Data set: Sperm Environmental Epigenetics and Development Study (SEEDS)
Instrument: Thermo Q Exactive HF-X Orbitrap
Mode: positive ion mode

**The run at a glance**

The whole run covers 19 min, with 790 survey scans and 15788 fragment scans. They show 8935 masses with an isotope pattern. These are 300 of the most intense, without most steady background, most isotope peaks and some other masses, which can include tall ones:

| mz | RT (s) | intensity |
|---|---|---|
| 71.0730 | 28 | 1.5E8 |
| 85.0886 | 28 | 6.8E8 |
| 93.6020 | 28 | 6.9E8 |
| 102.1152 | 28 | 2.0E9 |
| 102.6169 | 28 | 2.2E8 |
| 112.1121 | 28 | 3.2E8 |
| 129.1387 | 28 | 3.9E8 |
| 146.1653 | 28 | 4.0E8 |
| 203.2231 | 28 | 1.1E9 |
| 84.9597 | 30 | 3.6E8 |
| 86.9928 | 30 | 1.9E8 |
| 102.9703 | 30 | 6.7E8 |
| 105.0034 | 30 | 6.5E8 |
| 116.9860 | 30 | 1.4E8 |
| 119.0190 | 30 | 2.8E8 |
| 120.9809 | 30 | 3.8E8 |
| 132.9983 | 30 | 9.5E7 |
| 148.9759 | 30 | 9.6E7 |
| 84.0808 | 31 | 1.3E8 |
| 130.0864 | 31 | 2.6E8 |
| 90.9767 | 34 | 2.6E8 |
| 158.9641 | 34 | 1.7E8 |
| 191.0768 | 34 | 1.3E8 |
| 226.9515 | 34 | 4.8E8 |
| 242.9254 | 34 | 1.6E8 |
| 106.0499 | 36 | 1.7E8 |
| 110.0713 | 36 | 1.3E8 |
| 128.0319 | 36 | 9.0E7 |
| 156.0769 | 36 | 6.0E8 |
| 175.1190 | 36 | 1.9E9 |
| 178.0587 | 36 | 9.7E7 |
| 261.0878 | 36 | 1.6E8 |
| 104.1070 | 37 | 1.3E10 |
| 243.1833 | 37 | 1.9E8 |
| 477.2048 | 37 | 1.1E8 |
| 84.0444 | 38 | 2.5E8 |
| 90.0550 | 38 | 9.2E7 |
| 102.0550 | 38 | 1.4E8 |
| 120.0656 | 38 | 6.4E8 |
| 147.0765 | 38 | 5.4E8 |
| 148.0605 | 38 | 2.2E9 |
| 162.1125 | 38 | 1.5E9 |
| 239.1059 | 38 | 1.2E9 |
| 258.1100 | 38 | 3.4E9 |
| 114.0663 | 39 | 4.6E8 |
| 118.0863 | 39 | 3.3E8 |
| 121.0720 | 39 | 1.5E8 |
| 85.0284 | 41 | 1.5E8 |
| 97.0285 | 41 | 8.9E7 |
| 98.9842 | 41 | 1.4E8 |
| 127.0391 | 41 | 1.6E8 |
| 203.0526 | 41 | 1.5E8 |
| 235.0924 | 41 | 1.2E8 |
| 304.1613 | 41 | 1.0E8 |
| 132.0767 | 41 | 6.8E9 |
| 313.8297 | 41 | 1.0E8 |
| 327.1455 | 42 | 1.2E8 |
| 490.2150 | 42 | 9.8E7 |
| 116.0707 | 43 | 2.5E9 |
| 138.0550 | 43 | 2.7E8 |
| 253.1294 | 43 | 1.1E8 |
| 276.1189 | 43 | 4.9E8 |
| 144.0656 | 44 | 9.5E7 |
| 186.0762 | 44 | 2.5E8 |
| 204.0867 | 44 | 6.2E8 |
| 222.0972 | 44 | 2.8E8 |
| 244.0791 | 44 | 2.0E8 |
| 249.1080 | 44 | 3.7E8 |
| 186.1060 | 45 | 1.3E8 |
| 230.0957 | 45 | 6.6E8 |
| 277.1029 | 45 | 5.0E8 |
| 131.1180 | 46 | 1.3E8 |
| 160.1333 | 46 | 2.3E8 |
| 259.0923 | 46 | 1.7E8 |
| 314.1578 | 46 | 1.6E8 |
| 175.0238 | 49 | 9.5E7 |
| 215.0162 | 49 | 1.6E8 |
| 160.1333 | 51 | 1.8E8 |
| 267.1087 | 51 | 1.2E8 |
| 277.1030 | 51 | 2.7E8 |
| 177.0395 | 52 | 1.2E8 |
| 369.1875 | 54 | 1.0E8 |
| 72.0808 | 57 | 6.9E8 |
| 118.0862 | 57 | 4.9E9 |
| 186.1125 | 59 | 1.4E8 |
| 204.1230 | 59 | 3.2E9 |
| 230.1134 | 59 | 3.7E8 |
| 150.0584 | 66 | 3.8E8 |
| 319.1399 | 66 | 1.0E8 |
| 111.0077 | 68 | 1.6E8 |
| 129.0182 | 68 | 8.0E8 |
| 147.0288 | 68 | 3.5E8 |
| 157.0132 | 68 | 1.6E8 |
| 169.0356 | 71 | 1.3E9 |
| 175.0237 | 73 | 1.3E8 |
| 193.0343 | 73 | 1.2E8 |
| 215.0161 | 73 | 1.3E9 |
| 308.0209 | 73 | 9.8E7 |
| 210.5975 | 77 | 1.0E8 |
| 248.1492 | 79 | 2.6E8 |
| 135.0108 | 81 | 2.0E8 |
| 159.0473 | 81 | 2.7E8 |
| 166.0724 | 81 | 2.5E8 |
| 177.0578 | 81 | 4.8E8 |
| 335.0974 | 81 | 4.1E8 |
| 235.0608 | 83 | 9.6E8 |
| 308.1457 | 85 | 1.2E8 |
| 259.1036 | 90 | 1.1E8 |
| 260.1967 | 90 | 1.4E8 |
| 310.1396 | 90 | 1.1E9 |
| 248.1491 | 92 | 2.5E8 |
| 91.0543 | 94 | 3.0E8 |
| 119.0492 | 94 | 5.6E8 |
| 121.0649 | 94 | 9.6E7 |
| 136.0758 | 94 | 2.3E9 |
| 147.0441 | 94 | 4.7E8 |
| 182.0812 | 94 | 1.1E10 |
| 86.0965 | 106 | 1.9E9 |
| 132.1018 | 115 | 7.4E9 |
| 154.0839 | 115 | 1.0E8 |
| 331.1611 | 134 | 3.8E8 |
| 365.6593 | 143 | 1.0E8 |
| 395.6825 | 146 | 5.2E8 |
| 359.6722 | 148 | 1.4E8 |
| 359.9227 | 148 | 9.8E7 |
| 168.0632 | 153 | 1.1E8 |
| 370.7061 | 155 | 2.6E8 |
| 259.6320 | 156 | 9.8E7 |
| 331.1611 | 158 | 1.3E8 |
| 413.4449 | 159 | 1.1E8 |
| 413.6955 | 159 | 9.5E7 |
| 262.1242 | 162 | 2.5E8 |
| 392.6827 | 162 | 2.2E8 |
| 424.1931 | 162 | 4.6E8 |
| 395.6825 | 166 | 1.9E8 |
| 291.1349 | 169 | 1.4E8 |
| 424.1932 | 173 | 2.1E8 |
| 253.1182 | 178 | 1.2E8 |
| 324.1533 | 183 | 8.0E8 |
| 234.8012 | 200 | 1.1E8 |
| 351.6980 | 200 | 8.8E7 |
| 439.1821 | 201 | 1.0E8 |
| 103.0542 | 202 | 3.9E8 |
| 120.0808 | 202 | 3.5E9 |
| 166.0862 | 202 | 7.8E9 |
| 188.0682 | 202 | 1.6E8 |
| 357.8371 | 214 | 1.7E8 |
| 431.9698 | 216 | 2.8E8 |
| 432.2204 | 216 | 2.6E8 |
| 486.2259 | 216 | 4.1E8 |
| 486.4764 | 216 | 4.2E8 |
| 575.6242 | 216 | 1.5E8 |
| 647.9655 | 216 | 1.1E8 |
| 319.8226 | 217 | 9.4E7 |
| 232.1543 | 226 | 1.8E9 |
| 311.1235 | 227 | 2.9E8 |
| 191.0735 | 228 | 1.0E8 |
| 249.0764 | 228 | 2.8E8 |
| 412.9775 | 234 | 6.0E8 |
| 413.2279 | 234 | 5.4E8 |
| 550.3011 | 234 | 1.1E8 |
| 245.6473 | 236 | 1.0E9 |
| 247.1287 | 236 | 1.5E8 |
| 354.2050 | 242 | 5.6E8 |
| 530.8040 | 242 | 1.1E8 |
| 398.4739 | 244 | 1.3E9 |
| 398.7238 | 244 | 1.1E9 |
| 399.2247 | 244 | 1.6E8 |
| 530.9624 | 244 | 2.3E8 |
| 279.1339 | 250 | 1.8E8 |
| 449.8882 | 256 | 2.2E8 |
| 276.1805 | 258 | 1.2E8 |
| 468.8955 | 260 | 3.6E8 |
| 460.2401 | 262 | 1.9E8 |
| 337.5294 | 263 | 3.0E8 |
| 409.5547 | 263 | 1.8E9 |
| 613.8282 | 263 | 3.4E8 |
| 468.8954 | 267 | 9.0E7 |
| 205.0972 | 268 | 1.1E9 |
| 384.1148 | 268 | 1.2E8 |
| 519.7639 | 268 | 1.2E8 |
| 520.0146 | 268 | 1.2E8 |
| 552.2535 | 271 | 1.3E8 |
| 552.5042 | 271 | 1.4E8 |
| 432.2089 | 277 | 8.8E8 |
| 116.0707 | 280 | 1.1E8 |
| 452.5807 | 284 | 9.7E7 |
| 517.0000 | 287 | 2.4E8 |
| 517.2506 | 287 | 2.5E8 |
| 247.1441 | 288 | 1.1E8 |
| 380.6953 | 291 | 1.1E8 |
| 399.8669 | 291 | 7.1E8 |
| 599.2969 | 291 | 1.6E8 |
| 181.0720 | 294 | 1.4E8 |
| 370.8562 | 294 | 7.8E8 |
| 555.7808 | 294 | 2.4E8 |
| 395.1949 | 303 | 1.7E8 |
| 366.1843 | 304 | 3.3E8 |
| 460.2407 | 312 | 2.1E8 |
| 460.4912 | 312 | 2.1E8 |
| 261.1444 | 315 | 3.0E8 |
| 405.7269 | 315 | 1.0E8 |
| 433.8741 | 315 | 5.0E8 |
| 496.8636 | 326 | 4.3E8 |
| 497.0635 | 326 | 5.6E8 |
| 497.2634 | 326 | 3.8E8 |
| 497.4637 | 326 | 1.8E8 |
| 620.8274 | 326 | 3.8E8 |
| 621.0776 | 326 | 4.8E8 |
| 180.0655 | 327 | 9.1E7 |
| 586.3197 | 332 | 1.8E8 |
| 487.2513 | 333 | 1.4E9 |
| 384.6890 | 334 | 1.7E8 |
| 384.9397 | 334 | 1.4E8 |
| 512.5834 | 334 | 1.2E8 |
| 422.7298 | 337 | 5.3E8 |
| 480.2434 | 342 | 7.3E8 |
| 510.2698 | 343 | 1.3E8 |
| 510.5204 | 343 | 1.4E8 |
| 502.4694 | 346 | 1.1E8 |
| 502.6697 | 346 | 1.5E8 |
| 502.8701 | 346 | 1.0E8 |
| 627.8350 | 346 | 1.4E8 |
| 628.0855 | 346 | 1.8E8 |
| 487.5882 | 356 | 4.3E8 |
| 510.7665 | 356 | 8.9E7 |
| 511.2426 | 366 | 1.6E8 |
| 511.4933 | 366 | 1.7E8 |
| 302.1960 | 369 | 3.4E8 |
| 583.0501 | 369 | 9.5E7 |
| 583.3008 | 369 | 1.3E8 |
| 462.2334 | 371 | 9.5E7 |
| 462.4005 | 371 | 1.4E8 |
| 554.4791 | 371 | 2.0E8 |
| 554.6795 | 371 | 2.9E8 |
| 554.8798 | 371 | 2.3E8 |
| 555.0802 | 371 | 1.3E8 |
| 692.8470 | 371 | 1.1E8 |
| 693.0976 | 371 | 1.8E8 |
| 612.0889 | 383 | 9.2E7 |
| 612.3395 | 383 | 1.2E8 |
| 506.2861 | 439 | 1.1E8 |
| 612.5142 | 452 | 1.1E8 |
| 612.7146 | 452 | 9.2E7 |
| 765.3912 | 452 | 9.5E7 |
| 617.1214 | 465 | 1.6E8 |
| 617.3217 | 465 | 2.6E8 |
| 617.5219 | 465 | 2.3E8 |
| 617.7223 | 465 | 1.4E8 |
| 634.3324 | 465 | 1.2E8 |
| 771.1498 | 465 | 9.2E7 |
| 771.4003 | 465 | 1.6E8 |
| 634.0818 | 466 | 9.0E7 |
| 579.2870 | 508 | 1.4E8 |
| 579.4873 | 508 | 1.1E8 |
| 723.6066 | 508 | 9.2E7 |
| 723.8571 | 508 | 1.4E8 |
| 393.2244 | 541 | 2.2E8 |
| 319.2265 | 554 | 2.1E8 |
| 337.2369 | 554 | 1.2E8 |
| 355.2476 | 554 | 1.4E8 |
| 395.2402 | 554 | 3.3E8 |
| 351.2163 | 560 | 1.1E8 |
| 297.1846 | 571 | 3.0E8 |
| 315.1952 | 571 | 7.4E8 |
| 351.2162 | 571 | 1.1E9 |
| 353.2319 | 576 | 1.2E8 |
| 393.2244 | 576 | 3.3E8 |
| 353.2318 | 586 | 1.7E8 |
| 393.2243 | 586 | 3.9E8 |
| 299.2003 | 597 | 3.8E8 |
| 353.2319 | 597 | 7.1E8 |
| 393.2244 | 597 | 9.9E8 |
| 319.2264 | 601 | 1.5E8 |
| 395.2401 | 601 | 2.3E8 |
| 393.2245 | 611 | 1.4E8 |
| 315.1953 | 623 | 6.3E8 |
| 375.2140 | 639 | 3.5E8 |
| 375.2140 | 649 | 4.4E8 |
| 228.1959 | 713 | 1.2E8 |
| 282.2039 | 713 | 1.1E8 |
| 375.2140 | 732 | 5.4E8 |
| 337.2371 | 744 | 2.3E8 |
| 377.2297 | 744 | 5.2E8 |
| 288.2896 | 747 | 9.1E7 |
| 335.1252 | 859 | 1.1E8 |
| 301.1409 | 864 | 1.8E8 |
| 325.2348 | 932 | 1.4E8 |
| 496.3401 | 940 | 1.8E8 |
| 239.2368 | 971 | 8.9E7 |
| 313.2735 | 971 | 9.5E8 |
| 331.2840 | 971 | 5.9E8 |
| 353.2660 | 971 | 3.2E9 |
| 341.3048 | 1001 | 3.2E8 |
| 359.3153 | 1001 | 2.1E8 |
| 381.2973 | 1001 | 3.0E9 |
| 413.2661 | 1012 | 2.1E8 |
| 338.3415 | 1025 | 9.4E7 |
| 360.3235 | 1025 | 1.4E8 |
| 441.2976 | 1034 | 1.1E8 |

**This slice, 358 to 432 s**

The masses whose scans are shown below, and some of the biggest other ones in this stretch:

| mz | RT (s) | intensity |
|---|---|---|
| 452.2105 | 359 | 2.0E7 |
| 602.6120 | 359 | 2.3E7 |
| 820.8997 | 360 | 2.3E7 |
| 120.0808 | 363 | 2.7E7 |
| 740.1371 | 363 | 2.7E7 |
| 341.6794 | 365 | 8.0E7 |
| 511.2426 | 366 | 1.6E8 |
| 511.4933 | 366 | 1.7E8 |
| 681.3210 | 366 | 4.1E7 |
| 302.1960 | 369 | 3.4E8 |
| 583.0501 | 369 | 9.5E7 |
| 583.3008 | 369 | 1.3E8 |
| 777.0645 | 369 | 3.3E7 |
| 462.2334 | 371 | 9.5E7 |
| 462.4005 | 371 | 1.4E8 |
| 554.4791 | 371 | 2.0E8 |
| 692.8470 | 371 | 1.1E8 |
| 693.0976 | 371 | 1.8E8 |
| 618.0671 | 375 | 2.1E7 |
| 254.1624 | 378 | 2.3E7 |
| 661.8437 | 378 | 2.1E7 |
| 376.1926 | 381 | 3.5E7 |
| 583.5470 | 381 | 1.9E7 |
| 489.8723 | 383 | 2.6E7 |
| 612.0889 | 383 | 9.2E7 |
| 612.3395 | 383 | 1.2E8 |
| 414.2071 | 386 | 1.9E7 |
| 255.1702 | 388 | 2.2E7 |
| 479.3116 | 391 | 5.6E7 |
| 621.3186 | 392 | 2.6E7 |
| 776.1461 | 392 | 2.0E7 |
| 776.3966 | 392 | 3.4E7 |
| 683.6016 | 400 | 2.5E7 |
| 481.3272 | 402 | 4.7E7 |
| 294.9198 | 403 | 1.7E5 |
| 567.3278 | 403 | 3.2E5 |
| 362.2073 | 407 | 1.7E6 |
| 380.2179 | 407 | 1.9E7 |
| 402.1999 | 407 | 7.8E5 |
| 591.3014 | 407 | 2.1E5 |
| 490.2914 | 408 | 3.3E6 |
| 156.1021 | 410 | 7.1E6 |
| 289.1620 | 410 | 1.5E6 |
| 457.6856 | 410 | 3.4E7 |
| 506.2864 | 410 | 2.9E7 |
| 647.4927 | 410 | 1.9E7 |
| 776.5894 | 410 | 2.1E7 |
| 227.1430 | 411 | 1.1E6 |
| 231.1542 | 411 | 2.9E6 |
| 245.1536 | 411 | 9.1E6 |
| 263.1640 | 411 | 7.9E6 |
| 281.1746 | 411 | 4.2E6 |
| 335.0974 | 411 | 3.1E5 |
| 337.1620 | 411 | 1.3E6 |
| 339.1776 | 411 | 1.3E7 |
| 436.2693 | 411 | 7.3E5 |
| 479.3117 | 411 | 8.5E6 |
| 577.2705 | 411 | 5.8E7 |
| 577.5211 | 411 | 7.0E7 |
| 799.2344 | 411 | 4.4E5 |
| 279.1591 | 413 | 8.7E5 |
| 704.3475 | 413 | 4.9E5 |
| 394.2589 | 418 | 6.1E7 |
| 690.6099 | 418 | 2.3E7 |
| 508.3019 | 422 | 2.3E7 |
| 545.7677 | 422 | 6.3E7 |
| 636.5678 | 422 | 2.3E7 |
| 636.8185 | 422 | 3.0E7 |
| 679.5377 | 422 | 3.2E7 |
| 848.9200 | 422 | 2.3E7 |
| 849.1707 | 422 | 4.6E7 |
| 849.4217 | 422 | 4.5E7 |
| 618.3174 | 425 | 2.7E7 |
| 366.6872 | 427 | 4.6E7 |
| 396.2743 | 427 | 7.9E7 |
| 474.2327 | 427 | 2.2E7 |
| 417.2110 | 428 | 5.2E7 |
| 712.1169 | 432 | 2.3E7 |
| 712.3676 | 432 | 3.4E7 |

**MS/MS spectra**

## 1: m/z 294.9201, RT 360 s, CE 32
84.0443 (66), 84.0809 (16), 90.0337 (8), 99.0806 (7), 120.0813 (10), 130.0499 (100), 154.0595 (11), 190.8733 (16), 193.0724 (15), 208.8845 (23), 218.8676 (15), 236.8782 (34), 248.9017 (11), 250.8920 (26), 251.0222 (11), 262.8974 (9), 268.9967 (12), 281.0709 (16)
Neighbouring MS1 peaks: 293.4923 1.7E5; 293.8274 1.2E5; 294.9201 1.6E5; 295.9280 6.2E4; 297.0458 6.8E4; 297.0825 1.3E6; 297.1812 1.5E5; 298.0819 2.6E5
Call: Likely inorganic or metal-containing ion. Confidence 0.80.

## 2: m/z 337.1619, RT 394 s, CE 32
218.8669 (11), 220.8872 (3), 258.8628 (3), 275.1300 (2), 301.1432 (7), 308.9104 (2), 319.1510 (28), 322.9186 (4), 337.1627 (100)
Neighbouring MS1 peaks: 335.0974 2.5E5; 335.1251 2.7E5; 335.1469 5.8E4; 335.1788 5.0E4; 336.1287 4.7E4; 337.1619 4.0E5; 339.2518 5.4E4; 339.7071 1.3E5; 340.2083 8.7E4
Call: Ion C16H26NaO6+, likely [M+Na]+ of C16H26O6; structure open. Confidence 0.75.
Peak formulas, by exact mass: 337.1627 = precursor; 319.1510 = C16H24NaO5+ (H2O lost)

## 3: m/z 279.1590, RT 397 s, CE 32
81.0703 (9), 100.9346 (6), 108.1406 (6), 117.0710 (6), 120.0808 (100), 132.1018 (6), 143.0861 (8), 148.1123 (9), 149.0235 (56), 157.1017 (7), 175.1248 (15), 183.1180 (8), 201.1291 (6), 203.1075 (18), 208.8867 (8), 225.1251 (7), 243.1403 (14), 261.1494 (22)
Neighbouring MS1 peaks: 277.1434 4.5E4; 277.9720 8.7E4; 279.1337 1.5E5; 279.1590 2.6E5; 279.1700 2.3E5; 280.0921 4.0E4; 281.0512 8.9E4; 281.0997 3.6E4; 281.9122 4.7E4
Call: By mass alone: 157.1017 C12H13+, 148.1123 C10H14N+, 143.0861 C11H11+, 132.1018 C6H14NO2+, 120.0808 C8H10N+, 81.0703 C6H9+. Possible markers: 120.0808 (phenylalanine immonium). The spectrum may be mixed.

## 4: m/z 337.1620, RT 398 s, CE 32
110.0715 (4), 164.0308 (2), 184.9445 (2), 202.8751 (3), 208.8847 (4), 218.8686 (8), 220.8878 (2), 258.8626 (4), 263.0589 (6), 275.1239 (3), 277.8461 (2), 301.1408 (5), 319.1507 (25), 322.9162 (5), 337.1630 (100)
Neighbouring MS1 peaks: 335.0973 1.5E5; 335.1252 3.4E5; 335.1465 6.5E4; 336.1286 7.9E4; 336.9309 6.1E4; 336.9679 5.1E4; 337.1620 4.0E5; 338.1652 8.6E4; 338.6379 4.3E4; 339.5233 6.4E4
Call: Ion C16H26NaO6+, likely [M+Na]+ of C16H26O6; structure open.

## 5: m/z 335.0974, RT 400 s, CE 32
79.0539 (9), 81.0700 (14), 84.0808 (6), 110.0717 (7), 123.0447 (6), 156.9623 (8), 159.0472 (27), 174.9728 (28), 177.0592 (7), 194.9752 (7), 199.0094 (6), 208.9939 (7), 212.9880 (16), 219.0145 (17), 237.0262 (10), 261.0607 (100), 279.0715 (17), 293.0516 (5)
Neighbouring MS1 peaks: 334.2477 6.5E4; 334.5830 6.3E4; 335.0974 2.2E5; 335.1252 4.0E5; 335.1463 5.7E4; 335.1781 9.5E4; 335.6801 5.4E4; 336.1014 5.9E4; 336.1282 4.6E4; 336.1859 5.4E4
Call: By mass alone: 123.0447 C7H7O2+, 110.0717 C5H8N3+, 84.0808 C5H10N+, 81.0700 C6H9+, 79.0539 C6H7+. Formula candidates: C10H21N2NaO7P+, score 0.23. The spectrum may be mixed.

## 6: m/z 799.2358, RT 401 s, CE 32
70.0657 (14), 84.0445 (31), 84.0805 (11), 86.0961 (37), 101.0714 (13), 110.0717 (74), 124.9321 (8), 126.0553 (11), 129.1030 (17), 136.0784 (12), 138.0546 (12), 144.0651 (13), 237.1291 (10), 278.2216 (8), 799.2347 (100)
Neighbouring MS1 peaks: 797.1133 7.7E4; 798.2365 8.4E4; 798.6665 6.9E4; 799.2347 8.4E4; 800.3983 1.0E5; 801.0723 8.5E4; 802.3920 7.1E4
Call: By mass alone: 144.0651 C6H10NO3+, 126.0553 C6H8NO2+, 110.0717 C5H8N3+, 101.0714 C4H9N2O+, 86.0961 C5H12N+, 84.0805 C5H10N+, 84.0445 C4H6NO+, 70.0657 C4H8N+. Possible markers: 110.0717 (histidine immonium), 86.0961 (leucine or isoleucine immonium), 84.0445 (glutamate or glutamine fragment).

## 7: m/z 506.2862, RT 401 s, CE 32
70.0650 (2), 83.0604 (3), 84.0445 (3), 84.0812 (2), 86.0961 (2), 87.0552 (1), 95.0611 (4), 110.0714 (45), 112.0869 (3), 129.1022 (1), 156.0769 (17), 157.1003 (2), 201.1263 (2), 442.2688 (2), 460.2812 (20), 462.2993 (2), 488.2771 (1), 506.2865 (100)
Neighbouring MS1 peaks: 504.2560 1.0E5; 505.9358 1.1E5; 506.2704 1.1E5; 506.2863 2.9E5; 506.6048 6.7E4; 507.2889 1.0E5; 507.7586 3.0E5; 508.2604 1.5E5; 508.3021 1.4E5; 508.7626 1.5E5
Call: Ion C26H40N3O7+, likely [M+H]+ of C26H39N3O7; structure open. Confidence 0.86.
Peak formulas, by exact mass: 506.2865 = precursor; 460.2812 = C25H38N3O5+ (CH2O2 lost); 442.2688 = C25H36N3O4+ (CH2O2 + H2O lost); 156.0769 = C6H10N3O2+; 112.0869 = C5H10N3+; 110.0714 = C5H8N3+; 95.0611 = C5H7N2+; 86.0961 = C5H12N+; 84.0812 = C5H10N+; 84.0445 = C4H6NO+; 83.0604 = C4H7N2+

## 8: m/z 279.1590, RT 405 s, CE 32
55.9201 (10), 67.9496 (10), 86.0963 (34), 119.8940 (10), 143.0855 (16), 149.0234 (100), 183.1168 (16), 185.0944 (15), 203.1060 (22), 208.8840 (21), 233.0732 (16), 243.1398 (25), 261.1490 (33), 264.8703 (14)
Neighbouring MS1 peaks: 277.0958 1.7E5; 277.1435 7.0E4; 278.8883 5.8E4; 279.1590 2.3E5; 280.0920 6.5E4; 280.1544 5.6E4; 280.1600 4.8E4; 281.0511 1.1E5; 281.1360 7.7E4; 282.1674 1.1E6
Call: Precursor loses H2O to 261.1490. By mass alone: 143.0855 C11H11+, 86.0963 C5H12N+. Possible markers: 86.0963 (leucine or isoleucine immonium).

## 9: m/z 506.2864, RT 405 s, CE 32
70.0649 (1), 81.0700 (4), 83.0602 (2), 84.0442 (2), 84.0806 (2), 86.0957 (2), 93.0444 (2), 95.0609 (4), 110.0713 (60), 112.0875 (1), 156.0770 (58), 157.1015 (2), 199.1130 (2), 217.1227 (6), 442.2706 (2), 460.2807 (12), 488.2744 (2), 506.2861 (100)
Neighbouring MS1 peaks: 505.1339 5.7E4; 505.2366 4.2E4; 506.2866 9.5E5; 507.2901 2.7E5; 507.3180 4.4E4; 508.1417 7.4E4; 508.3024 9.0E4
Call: Ion C26H40N3O7+, likely [M+H]+ of C26H39N3O7; structure open. Confidence 0.85.
Peak formulas, by exact mass: 506.2861 = precursor; 460.2807 = C25H38N3O5+ (CH2O2 lost); 217.1227 = C14H17O2+; 156.0770 = C6H10N3O2+; 110.0713 = C5H8N3+; 95.0609 = C5H7N2+; 81.0700 = C6H9+

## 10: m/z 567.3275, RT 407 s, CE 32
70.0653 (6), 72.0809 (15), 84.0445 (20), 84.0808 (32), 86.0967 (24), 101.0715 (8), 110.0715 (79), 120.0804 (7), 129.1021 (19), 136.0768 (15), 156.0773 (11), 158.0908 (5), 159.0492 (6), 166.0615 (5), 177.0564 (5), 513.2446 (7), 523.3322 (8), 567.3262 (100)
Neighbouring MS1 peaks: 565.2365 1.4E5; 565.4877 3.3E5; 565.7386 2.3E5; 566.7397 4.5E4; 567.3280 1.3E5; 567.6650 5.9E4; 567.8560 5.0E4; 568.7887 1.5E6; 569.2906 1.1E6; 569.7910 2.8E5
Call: By mass alone: 129.1021 C6H13N2O+, 120.0804 C8H10N+, 110.0715 C5H8N3+, 101.0715 C4H9N2O+, 86.0967 C5H12N+, 84.0808 C5H10N+, 84.0445 C4H6NO+, 72.0809 C4H10N+, 70.0653 C4H8N+. Possible markers: 110.0715 (histidine immonium), 86.0967 (leucine or isoleucine immonium), 84.0808 (lysine or pipecolate immonium). The spectrum may be mixed.

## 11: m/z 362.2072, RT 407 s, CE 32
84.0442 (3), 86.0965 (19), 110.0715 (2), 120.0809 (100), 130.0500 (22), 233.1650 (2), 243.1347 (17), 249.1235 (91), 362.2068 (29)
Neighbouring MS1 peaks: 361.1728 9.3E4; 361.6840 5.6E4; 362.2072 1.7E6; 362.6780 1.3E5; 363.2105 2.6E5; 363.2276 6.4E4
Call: Tentative composition C19H28N3O4+. Confidence 0.66.
Peak formulas, by exact mass: 362.2068 = precursor; 249.1235 = C13H17N2O3+; 243.1347 = C11H19N2O4+; 130.0500 = C5H8NO3+; 120.0809 = C8H10N+; 86.0965 = C5H12N+

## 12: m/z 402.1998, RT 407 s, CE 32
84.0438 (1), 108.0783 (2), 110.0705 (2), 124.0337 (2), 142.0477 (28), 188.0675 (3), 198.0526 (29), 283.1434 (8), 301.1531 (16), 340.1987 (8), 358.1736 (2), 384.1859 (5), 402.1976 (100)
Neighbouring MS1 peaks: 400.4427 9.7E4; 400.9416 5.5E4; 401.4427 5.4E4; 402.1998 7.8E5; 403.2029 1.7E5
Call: Formula candidates: C19H29N3NaO5+, score 0.74. The first would be C19H29N3O5 as [M+Na]+. Assuming C19H29N3NaO5+: fragment formulas: 358.1736 C17H25N3NaO4+, 340.1987 C18H27N3NaO2+, 301.1531 C15H22N2NaO3+, 283.1434 C17H19N2O2+, 198.0526 C10H9NNaO2+, 142.0477 C4H9NNaO3+, 108.0783 C5H11NNa+, 84.0438 C4H6NO+.

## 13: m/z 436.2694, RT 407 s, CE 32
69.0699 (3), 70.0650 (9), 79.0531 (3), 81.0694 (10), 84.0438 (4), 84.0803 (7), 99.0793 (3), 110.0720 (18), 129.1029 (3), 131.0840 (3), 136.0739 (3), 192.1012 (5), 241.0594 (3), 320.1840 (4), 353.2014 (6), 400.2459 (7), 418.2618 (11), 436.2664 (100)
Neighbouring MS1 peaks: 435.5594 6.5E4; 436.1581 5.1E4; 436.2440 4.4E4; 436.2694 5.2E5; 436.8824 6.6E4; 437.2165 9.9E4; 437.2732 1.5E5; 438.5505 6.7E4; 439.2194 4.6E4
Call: By mass alone: 129.1029 C6H13N2O+, 84.0803 C5H10N+, 81.0694 C6H9+, 70.0650 C4H8N+, 69.0699 C5H9+. Possible markers: 84.0803 (lysine or pipecolate immonium), 70.0650 (proline immonium).

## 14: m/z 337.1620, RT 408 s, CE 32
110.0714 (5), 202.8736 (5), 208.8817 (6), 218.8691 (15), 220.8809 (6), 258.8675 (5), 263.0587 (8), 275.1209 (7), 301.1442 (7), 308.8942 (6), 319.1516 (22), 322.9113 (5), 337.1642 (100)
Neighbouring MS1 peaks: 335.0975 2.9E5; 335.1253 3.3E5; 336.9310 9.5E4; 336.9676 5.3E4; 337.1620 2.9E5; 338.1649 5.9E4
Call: Precursor loses H2O to 319.1516. By mass alone: 110.0714 C5H8N3+. Possible markers: 110.0714 (histidine immonium).

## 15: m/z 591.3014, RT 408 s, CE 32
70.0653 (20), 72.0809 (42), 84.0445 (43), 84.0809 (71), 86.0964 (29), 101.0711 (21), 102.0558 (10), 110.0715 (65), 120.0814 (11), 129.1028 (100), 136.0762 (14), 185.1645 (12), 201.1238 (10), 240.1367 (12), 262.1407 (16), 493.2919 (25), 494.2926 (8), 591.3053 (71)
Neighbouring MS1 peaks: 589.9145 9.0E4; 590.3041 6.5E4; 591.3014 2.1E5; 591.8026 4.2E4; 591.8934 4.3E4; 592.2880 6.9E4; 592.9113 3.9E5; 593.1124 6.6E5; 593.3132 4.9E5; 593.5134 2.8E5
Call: By mass alone: 136.0762 C8H10NO+, 129.1028 C6H13N2O+, 120.0814 C8H10N+, 110.0715 C5H8N3+, 101.0711 C4H9N2O+, 86.0964 C5H12N+, 84.0809 C5H10N+, 84.0445 C4H6NO+, 72.0809 C4H10N+, 70.0653 C4H8N+. Possible markers: 110.0715 (histidine immonium), 86.0964 (leucine or isoleucine immonium), 84.0809 (lysine or pipecolate immonium).

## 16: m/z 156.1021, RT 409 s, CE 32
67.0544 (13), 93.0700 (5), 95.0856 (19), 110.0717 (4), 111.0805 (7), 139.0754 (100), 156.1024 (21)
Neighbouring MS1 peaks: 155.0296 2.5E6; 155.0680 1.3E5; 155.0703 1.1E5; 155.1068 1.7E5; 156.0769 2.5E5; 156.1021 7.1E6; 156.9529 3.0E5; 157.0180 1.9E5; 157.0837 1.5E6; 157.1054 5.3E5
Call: The ion is C8H14NO2+. Confidence 0.99.
Peak formulas, by exact mass: 156.1024 = precursor; 139.0754 = C8H11O2+ (NH3 lost); 111.0805 = C7H11O+ (CH3NO lost); 95.0856 = C7H11+ (CH3NO2 lost); 93.0700 = C7H9+ (CH5NO2 lost); 67.0544 = C5H7+ (C3H7NO2 lost)

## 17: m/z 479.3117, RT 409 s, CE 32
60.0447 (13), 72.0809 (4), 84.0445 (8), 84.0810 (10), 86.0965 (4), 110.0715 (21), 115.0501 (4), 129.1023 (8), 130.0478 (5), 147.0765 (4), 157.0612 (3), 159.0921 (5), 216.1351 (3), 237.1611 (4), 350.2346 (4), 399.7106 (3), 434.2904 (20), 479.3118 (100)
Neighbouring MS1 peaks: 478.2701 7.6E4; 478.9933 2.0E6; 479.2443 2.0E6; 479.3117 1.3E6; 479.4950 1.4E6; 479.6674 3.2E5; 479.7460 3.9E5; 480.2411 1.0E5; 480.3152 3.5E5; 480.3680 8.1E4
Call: The ion is C26H43N2O6+. This scan alone may not settle the call. Confidence 0.95. The spectrum may be mixed.
Peak formulas, by exact mass: 479.3118 = precursor; 434.2904 = C25H40NO5+ (CH3NO lost); 350.2346 = C23H30N2O+•; 159.0921 = C10H11N2+; 157.0612 = C6H9N2O3+; 147.0765 = C5H11N2O3+; 129.1023 = C6H13N2O+; 115.0501 = C4H7N2O2+; 86.0965 = C5H12N+; 84.0810 = C5H10N+; 84.0445 = C4H6NO+; 72.0809 = C4H10N+; 60.0447 = C2H6NO+

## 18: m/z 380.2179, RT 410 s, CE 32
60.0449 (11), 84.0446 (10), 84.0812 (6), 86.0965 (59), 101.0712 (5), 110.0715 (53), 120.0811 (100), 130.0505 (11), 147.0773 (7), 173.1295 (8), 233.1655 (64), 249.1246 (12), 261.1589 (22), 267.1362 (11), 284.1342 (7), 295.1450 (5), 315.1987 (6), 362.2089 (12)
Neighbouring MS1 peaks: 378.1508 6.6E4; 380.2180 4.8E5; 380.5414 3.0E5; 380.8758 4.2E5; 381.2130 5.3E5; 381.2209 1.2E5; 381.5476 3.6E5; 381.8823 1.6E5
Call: Ion C19H30N3O5+, likely [M+H]+ of C19H29N3O5; structure open. Confidence 0.96. The spectrum may be mixed.
Peak formulas, by exact mass: 362.2089 = C19H28N3O4+ (H2O lost); 295.1450 = C18H19N2O2+; 267.1362 = C16H17N3O+•; 233.1655 = C14H21N2O+; 173.1295 = C8H17N2O2+; 147.0773 = C5H11N2O3+; 130.0505 = C5H8NO3+; 120.0811 = C8H10N+; 110.0715 = C5H8N3+; 101.0712 = C4H9N2O+; 86.0965 = C5H12N+; 84.0812 = C5H10N+; 84.0446 = C4H6NO+; 60.0449 = C2H6NO+
Ranked candidates for C19H29N3O5 [M+H]+: Leu-Phe-Thr, CC(C)CC(N)C(=O)NC(Cc1ccccc1)C(=O)NC(C(=O)O)C(C)O 23%; other 77%

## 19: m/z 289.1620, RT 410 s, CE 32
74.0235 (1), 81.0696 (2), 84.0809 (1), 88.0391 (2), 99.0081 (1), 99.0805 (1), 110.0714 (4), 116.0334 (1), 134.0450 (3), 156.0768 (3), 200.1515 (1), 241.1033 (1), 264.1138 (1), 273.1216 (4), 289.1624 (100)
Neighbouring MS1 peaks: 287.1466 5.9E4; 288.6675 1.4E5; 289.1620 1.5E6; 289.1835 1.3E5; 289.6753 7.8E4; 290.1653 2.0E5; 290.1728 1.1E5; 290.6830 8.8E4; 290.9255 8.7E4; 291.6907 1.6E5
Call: By mass alone: 156.0768 C6H10N3O2+, 110.0714 C5H8N3+, 99.0805 C6H11O+, 88.0391 C3H6NO2+, 84.0809 C5H10N+, 81.0696 C6H9+, 74.0235 C2H4NO2+. Possible markers: 110.0714 (histidine immonium), 84.0809 (lysine or pipecolate immonium).

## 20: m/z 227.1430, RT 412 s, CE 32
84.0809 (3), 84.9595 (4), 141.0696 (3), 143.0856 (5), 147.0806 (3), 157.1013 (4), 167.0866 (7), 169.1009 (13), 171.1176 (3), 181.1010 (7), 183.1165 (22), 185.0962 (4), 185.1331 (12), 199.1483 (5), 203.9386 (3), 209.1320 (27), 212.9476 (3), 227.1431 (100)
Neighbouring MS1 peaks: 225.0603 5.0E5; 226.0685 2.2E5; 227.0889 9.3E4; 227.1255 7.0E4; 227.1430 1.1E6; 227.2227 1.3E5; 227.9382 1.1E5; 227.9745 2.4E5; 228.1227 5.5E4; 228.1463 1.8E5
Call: Precursor ion composition C16H19O+; no structure assigned.
Peak formulas, by exact mass: 227.1431 = precursor; 209.1320 = C16H17+ (H2O lost); 199.1483 = C15H19+ (CO lost); 185.1331 = C14H17+ (C2H2O lost); 185.0962 = C13H13O+ (C3H6 lost); 183.1165 = C14H15+ (C2H4O lost); 181.1010 = C14H13+ (C2H6O lost); 171.1176 = C13H15+ (C3H4O lost); 169.1009 = C13H13+ (C3H6O lost); 167.0866 = C13H11+ (C3H8O lost); 157.1013 = C12H13+ (C4H6O lost); 147.0806 = C10H11O+ (C6H8 lost); 143.0856 = C11H11+ (C5H8O lost); 141.0696 = C11H9+ (C5H10O lost)

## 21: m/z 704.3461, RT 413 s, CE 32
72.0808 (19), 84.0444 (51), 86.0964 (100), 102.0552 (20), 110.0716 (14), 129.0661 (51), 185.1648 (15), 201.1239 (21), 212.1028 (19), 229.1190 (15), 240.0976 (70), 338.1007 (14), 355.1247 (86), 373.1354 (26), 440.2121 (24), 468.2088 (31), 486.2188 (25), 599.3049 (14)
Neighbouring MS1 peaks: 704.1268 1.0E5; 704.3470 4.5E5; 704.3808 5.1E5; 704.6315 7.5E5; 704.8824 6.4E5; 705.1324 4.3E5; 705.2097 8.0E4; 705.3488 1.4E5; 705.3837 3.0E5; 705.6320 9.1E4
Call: Ion C29H50N7O13+, likely [M+H]+ of C29H49N7O13; structure open. Confidence 0.98.
Peak formulas, by exact mass: 599.3049 = C26H43N6O10+; 440.2121 = C18H34NO11+; 338.1007 = C15H12N7O3+; 240.0976 = C10H14N3O4+; 212.1028 = C9H14N3O3+; 201.1239 = C9H17N2O3+; 185.1648 = C10H21N2O+; 129.0661 = C5H9N2O2+; 110.0716 = C5H8N3+; 102.0552 = C4H8NO2+; 86.0964 = C5H12N+; 84.0444 = C4H6NO+; 72.0808 = C4H10N+

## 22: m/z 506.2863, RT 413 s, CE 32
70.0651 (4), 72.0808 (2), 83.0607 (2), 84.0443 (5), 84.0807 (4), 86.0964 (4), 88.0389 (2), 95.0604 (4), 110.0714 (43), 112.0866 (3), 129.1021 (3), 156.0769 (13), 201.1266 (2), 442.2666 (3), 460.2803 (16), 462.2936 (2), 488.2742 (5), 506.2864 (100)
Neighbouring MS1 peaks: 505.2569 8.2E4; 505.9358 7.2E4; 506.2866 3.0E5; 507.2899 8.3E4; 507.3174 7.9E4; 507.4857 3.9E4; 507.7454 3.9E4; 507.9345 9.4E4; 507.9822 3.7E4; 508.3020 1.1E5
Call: Ion C26H40N3O7+, likely [M+H]+ of C26H39N3O7; structure open. Confidence 0.85.
Peak formulas, by exact mass: 506.2864 = precursor; 488.2742 = C26H38N3O6+ (H2O lost); 460.2803 = C25H38N3O5+ (CH2O2 lost); 156.0769 = C6H10N3O2+; 129.1021 = C6H13N2O+; 112.0866 = C5H10N3+; 110.0714 = C5H8N3+; 95.0604 = C5H7N2+; 88.0389 = C3H6NO2+; 86.0964 = C5H12N+; 84.0807 = C5H10N+; 84.0443 = C4H6NO+; 83.0607 = C4H7N2+; 72.0808 = C4H10N+; 70.0651 = C4H8N+

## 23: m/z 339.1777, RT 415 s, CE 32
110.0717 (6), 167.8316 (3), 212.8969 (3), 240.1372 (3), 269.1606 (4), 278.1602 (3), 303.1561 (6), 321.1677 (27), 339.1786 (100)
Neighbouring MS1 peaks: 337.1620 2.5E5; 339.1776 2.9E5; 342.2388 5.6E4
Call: Precursor loses H2O to 321.1677, 2 H2O to 303.1561. Formula candidates: C14H23N6O4+, score 0.86; C16H28NaO6+, score 0.09. The first would be C14H22N6O4 as [M+H]+. Assuming C14H23N6O4+: peaks explained: 321.1677 C14H21N6O3+, 303.1561 C14H19N6O2+, 269.1606 C12H21N4O3+, 110.0717 C5H8N3+.

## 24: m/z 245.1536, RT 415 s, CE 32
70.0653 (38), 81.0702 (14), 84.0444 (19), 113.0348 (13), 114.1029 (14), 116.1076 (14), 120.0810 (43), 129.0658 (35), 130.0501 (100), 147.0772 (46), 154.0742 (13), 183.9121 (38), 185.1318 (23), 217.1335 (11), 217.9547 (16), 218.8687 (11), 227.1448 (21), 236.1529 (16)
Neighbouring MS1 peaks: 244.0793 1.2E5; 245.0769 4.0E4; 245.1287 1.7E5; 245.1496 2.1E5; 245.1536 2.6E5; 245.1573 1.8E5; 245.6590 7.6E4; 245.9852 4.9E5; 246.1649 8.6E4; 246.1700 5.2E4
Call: By mass alone: 114.1029 C5H12N3+, 81.0702 C6H9+, 70.0653 C4H8N+. Possible markers: 70.0653 (proline immonium). The spectrum may be mixed.

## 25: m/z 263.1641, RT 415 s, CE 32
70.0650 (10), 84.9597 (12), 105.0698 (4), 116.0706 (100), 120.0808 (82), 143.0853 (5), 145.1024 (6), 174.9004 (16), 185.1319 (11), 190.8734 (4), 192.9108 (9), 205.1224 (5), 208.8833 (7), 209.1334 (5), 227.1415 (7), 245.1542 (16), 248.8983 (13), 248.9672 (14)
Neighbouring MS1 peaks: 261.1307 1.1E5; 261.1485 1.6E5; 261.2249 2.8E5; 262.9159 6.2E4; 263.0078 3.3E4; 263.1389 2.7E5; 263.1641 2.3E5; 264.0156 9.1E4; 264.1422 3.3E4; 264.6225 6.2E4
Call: By mass alone: 143.0853 C11H11+, 70.0650 C4H8N+. The spectrum may be mixed.

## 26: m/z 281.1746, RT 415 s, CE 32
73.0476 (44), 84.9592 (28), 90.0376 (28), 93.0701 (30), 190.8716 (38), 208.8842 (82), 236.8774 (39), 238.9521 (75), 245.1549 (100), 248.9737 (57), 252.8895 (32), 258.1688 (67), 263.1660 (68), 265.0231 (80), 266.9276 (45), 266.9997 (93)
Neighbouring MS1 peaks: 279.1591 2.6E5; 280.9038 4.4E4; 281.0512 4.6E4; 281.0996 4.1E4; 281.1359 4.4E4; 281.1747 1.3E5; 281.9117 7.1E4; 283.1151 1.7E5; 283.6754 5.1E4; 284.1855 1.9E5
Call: The ion is C16H25O4+. This scan alone may not settle the call. Some main peaks are unassigned, so the spectrum may be mixed. The spectrum may be mixed.

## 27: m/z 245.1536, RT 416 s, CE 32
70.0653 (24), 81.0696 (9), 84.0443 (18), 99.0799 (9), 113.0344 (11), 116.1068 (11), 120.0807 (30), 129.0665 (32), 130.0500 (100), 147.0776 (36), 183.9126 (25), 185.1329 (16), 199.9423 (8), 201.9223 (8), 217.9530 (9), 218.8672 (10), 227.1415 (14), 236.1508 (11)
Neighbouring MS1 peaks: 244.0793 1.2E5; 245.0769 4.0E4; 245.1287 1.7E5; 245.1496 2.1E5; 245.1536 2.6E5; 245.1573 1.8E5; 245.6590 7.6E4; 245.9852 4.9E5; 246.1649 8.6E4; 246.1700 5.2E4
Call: Appears at about the same time as scan 26, and the two masses fit one molecule, C16H24O4, as [M+H]+ there and [M+H-2H2O]+ here. Without that clue: By mass alone: 81.0696 C6H9+, 70.0653 C4H8N+. Possible markers: 70.0653 (proline immonium). The spectrum may be mixed.

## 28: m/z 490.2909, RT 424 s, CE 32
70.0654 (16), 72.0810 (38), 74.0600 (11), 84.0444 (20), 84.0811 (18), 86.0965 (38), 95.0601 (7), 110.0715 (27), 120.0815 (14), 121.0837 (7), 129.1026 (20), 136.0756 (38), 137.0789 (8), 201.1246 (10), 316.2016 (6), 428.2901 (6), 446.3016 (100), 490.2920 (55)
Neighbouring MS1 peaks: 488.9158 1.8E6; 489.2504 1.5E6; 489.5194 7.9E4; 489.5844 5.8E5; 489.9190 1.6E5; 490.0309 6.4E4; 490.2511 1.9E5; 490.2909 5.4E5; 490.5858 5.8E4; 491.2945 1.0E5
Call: Tentative composition C26H40N3O6+. This scan alone may not settle the call. Confidence 0.79. The spectrum may be mixed.
Peak formulas, by exact mass: 490.2920 = precursor; 446.3016 = C25H40N3O4+ (CO2 lost); 428.2901 = C25H38N3O3+ (CH2O3 lost); 316.2016 = C18H26N3O2+; 136.0756 = C8H10NO+; 129.1026 = C6H13N2O+; 120.0815 = C8H10N+; 110.0715 = C5H8N3+; 95.0601 = C5H7N2+; 86.0965 = C5H12N+; 84.0811 = C5H10N+; 84.0444 = C4H6NO+; 74.0600 = C3H8NO+; 72.0810 = C4H10N+; 70.0654 = C4H8N+

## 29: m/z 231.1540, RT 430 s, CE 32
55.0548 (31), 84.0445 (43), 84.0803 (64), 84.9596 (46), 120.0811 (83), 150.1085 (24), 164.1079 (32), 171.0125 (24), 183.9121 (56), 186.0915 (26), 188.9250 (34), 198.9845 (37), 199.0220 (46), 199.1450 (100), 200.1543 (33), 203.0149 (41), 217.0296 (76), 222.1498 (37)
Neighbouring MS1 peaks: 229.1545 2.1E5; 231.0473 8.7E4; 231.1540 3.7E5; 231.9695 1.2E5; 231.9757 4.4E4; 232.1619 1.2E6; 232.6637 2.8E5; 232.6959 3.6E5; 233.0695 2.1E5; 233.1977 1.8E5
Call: By mass alone: 84.0803 C5H10N+, 84.0445 C4H6NO+, 55.0548 C4H7+. Possible markers: 84.0803 (lysine or pipecolate immonium), 84.0445 (glutamate or glutamine fragment).

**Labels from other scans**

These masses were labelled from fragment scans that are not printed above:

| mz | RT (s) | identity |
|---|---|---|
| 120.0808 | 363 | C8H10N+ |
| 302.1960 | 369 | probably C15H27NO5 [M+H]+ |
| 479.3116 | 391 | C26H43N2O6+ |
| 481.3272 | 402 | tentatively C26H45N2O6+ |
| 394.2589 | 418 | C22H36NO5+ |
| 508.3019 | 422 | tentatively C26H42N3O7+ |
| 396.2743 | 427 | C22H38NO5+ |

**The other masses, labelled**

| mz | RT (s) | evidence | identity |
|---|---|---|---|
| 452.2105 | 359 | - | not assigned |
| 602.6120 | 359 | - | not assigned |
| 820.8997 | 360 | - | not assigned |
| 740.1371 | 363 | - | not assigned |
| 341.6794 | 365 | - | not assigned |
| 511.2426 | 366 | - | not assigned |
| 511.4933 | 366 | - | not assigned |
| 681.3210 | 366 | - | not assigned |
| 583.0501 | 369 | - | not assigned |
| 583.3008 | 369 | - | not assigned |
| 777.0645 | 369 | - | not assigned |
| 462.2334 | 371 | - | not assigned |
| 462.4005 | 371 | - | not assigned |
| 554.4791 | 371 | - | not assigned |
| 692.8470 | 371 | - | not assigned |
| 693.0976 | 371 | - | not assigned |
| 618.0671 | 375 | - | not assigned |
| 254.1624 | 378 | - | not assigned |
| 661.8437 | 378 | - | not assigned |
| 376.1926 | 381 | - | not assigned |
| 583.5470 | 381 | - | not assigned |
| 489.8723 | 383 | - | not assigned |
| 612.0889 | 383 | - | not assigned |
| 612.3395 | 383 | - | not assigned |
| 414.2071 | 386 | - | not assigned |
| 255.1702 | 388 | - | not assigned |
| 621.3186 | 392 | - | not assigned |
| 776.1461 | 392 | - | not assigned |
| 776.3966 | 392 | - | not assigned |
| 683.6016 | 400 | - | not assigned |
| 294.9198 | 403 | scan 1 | probably an inorganic or metal-containing ion |
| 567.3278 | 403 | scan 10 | not assigned |
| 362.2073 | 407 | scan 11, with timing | probably [M+H-H2O]+ of the molecule that gives 380.2179 (C19H29N3O5) |
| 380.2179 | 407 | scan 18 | probably C19H29N3O5 [M+H]+ (the spectrum may be mixed) |
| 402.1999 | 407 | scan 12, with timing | probably [M+Na]+ of the molecule that gives 380.2179 (C19H29N3O5) |
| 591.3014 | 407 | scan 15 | not assigned |
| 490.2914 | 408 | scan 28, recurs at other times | tentatively C26H40N3O6+ (the spectrum may be mixed) (perhaps background, or a peak's tail) |
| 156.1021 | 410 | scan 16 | C8H14NO2+ |
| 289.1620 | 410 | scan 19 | not assigned |
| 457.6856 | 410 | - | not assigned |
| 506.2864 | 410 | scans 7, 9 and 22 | probably C26H39N3O7 [M+H]+ |
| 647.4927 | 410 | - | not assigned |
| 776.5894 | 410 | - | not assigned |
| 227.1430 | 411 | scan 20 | C16H19O+ |
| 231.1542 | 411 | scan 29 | not assigned |
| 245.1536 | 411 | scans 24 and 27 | not assigned |
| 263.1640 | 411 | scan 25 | not assigned |
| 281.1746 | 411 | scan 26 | probably C16H25O4+ (the spectrum may be mixed) |
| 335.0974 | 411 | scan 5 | not assigned |
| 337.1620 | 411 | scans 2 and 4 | probably C16H26O6 [M+Na]+ |
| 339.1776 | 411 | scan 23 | not assigned |
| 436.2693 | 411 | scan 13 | not assigned |
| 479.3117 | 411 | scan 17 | probably C26H43N2O6+ (the spectrum may be mixed) |
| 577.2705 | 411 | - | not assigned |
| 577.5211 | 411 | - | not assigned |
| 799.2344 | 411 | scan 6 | not assigned |
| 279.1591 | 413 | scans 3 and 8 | not assigned |
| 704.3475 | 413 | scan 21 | probably C29H49N7O13 [M+H]+ |
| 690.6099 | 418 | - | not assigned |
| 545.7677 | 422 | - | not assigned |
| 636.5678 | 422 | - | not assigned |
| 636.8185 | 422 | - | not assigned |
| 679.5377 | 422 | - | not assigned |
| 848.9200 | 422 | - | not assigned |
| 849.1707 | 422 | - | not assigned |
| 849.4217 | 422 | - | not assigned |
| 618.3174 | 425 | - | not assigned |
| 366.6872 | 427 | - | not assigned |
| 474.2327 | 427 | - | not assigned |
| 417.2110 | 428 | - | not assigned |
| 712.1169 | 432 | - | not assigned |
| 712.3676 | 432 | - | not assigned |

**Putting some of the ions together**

- At 407 s, 3 masses probably come from one molecule, C19H29N3O5: 380.2179 [M+H]+, 402.1999 [M+Na]+ and 362.2073 [M+H-H2O]+.